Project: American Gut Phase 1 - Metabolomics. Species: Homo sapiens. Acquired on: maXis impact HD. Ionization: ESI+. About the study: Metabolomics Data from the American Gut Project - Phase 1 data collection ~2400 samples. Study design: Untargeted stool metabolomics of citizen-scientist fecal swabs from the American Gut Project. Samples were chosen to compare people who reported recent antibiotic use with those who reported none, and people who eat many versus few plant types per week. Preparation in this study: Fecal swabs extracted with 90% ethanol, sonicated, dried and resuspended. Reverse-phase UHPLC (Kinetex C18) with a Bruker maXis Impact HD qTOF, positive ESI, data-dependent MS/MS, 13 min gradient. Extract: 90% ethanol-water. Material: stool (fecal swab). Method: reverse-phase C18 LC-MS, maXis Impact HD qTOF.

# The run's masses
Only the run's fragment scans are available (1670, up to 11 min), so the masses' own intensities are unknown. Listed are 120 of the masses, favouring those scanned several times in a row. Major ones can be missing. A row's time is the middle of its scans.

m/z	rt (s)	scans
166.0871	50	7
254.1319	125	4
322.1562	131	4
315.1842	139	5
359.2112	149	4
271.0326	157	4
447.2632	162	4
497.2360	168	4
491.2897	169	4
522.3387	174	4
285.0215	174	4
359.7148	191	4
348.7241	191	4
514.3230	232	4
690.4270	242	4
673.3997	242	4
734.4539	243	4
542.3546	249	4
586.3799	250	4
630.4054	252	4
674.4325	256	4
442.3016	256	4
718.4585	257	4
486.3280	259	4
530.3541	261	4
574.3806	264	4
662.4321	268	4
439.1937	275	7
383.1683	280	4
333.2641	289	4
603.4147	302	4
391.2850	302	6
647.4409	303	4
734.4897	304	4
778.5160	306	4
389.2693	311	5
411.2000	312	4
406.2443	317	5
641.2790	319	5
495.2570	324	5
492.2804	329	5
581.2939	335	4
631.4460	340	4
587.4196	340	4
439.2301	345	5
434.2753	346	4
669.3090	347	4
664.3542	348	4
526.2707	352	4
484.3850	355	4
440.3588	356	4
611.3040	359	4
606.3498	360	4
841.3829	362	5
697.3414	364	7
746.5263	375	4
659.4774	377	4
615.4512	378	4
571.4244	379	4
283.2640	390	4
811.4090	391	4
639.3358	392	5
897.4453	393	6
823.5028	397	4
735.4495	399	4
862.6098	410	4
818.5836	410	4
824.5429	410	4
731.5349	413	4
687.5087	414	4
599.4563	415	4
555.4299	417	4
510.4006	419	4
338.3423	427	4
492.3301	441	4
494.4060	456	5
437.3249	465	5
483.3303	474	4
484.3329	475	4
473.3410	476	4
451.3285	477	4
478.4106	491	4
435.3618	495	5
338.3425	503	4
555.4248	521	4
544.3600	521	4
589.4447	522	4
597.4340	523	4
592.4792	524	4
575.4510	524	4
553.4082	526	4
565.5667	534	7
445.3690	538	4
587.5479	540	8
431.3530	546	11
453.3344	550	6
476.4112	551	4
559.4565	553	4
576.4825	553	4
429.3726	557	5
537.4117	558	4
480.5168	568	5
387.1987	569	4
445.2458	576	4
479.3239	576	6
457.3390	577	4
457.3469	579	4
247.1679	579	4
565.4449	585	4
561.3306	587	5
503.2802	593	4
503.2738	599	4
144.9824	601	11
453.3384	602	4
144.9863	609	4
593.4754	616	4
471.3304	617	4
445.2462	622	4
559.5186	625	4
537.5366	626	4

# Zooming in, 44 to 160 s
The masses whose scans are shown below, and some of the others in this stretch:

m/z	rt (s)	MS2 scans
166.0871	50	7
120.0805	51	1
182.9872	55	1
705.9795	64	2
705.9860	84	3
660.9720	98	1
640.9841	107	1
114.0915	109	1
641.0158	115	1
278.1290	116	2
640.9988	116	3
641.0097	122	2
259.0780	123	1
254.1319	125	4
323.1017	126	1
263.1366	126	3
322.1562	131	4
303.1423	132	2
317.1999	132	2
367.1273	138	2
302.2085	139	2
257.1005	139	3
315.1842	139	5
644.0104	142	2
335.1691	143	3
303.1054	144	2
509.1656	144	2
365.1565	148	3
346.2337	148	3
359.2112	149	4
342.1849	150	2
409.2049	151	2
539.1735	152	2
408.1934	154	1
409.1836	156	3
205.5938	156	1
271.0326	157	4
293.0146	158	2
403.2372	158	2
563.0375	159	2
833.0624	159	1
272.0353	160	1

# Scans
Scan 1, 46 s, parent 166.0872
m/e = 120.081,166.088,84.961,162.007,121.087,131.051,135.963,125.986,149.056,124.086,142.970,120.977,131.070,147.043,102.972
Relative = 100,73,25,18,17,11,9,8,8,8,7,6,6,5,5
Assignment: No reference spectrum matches. Candidate ion formulas, none certain: C9H12NO2+ 0.14. Losses from the precursor: H2O + NH3 to 131.051, CH2O2 to 120.081. Fragments with one fitting formula: 120.081 C8H10N+. Commonly read as 120.081 (phenylalanine immonium), though other structures fit.

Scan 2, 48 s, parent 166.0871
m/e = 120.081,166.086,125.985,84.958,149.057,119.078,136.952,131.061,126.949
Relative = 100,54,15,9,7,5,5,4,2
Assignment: Composition C9H12NO2+; not identified further. A better scan would help confirm this.
Peak assignments: 120.081 C8H10N+ loss of CH2O2 | 166.086 precursor
Structure candidates, most likely first: Cinnamic acid, O=C(O)C=Cc1ccccc1 as [M+NH4]+ (0.24) | Phenylalanine, NC(Cc1ccccc1)C(=O)O as [M+H]+ (0.03) | not listed (0.73)

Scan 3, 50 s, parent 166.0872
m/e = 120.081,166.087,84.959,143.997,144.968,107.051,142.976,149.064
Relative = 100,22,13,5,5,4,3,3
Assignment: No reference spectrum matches. Formula: undetermined. Losses from the precursor: CH2O2 to 120.081. Fragments with one fitting formula: 120.081 C8H10N+. Commonly read as 120.081 (phenylalanine immonium), though other structures fit.

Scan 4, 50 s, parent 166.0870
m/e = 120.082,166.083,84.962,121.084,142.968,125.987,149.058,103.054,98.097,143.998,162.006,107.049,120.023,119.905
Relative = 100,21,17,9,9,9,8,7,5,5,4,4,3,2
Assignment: [M+H]+ of C9H11NO2, probably Phenylalanine, NC(Cc1ccccc1)C(=O)O. A better scan would help confirm this.
Peak assignments: 103.054 C8H7+ loss of CH5NO2 | 120.082 C8H10N+ phenylalanine immonium | 149.058 C9H9O2+ loss of NH3
Structure candidates for C9H11NO2 [M+H]+, most likely first: Phenylalanine, NC(Cc1ccccc1)C(=O)O (0.82) | not listed (0.18)

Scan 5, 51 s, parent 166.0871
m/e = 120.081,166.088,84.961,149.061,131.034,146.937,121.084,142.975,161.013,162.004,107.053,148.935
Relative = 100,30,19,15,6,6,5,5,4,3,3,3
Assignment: C9H12NO2+; most likely C9H11NO2 as [M+H]+. No structure assigned. A better scan would help confirm this.
Peak assignments: 120.081 C8H10N+ loss of CH2O2
Structure candidates for C9H11NO2 [M+H]+, most likely first: Phenylalanine, NC(Cc1ccccc1)C(=O)O (0.27) | not listed (0.73)

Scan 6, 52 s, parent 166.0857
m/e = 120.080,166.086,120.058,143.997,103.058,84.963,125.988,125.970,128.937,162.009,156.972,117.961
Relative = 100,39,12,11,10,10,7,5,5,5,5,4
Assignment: [M+H]+ of C9H11NO2: Phenylalanine, NC(Cc1ccccc1)C(=O)O. Class: Carboxylic acids and derivatives. A better scan would help confirm this.
Peak assignments: 120.080 C8H10N+ phenylalanine immonium | 166.086 precursor
Structure candidates for C9H11NO2 [M+H]+, most likely first: Phenylalanine, NC(Cc1ccccc1)C(=O)O (0.91) | not listed (0.09)

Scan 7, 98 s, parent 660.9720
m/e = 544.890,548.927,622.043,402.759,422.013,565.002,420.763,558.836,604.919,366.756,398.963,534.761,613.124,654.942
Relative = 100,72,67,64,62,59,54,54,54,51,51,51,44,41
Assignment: Reads as inorganic or metal-containing ion.

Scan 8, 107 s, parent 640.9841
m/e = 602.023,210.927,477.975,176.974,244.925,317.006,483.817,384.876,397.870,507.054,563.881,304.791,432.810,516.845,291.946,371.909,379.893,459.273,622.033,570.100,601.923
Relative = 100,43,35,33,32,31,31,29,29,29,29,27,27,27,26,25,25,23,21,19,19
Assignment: Reads as inorganic or metal-containing ion.

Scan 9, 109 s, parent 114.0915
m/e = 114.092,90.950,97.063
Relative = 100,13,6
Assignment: Composition C6H12NO+; not identified further. A better scan would help confirm this.

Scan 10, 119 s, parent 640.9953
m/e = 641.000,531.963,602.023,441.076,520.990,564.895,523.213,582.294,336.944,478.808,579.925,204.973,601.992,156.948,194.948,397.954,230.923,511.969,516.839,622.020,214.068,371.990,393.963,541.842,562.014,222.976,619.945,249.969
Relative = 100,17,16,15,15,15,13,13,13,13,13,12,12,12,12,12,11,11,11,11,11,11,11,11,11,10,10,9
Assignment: Reads as inorganic or metal-containing ion.

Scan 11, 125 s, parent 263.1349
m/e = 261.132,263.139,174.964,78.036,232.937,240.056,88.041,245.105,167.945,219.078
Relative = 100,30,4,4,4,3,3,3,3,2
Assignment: Ion formula probably C12H20N2NaO3+. Another ion of the same compound would help confirm this.

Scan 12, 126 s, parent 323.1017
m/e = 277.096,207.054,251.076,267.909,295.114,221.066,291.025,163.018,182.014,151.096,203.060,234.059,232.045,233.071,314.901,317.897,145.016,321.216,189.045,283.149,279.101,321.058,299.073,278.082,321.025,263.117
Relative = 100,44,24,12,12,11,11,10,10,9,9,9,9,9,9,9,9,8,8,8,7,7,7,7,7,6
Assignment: Ion formula probably C18H15N2O4+.
Peak assignments: 207.054 C13H7N2O+ loss of C5H8O3 | 221.066 C11H11NO4+• | 233.071 C15H9N2O+ loss of C3H6O3 | 277.096 C17H13N2O2+ loss of CH2O2 | 278.082 C17H12NO3+ loss of CH3NO

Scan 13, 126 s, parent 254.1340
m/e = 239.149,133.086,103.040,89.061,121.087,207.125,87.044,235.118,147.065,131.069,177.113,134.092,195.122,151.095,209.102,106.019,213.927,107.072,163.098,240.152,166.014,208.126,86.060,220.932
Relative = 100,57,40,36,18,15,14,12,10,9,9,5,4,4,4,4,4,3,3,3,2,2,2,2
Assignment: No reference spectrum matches. Formula: undetermined. Fragments with one fitting formula: 87.044 C4H7O2+.

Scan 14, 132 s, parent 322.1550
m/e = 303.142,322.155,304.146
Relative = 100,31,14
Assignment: Ion formula probably C19H20N3O2+. A better scan would help confirm this.

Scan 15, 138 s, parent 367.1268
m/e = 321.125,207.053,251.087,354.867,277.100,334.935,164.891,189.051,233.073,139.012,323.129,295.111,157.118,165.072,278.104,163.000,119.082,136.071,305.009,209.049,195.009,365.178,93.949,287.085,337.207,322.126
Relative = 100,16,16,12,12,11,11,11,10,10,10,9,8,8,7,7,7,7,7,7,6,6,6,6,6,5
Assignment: Ion formula probably C20H19N2O5+. A better scan would help confirm this.

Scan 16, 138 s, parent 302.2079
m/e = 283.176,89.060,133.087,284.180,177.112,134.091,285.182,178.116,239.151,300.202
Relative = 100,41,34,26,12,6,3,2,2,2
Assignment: Reads as magnesium adduct ion (MgC16H31O2Na+).

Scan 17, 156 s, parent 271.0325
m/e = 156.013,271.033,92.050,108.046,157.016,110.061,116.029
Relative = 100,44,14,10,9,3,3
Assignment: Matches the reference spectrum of sulfamethizole. Formula C9H10N4O2S2, ion [M+H]+, structure Cc1nnc(NS(=O)(=O)c2ccc(N)cc2)s1. Stereochemistry is not determined. (Benzene and substituted derivatives).
Peak assignments: 92.050 C6H6N+ (piece *c1ccc(N)cc1) | 271.033 precursor

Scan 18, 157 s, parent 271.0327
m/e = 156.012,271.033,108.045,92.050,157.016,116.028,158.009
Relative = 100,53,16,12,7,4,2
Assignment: C9H10N4O2S2, seen as [M+H]+. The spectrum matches sulfamethizole, Cc1nnc(NS(=O)(=O)c2ccc(N)cc2)s1 (MSI level 2). Belongs to Benzene and substituted derivatives.
Peak assignments: 92.050 C6H6N+ (piece *c1ccc(N)cc1) | 108.045 C6H6NO+ loss of C3H5N3OS2 | 116.028 C3H6N3S+ loss of C6H5NO2S | 158.009 C6H8NS2+ loss of C3H3N3O2 | 271.033 precursor

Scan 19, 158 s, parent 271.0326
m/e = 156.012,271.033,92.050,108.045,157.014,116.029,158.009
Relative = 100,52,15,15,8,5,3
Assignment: [M+H]+, C9H10N4O2S2, Cc1nnc(NS(=O)(=O)c2ccc(N)cc2)s1, sulfamethizole [level 2]. Compound class: Benzenoids / Benzene and substituted derivatives.
Peak assignments: 92.050 C6H6N+ (piece *c1ccc(N)cc1) | 108.045 C6H6NO+ loss of C3H5N3OS2 | 156.012 C6H6NO2S+ (piece *S(=O)(=O)c1ccc(N)cc1) | 158.009 C6H8NS2+ loss of C3H3N3O2 | 271.033 precursor

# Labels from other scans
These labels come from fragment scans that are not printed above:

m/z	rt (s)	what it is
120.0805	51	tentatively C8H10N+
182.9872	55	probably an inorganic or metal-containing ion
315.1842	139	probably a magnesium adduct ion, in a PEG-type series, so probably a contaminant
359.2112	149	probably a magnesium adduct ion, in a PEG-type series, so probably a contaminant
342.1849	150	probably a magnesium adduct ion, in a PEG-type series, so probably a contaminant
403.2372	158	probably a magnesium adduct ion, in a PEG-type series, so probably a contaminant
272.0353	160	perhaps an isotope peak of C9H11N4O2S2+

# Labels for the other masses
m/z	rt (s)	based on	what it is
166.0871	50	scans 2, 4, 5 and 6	likely Phenylalanine, C9H11NO2 [M+H]+
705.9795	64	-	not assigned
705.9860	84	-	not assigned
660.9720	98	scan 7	probably an inorganic or metal-containing ion
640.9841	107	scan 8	probably an inorganic or metal-containing ion
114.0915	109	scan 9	probably C6H12NO+
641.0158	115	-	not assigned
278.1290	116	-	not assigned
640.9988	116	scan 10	probably an inorganic or metal-containing ion
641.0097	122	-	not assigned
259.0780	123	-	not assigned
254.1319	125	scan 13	not assigned
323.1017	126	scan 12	tentatively C18H15N2O4+
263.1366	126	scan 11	tentatively C12H20N2NaO3+
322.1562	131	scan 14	tentatively C19H20N3O2+
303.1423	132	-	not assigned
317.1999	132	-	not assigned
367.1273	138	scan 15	tentatively C20H19N2O5+
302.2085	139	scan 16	probably a magnesium adduct ion
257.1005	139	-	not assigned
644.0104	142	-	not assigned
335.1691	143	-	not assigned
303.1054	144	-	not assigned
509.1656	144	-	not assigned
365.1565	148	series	likely a PEG-type polymer or detergent, one of a series with steps of C2H4O
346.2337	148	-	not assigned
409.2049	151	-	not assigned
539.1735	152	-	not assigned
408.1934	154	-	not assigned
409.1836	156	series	likely a PEG-type polymer or detergent, one of a series with steps of C2H4O
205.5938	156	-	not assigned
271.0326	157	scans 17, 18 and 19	putatively sulfamethizole, C9H10N4O2S2 [M+H]+, often an added standard
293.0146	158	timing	probably [M+Na]+ of the molecule that gives 271.0326 (putatively sulfamethizole), often an added standard
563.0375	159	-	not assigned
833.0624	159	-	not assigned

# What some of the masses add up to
- At 157 s, 2 masses probably come from one molecule, putatively sulfamethizole (C9H10N4O2S2), often an added standard: 271.0326 [M+H]+ and 293.0146 [M+Na]+.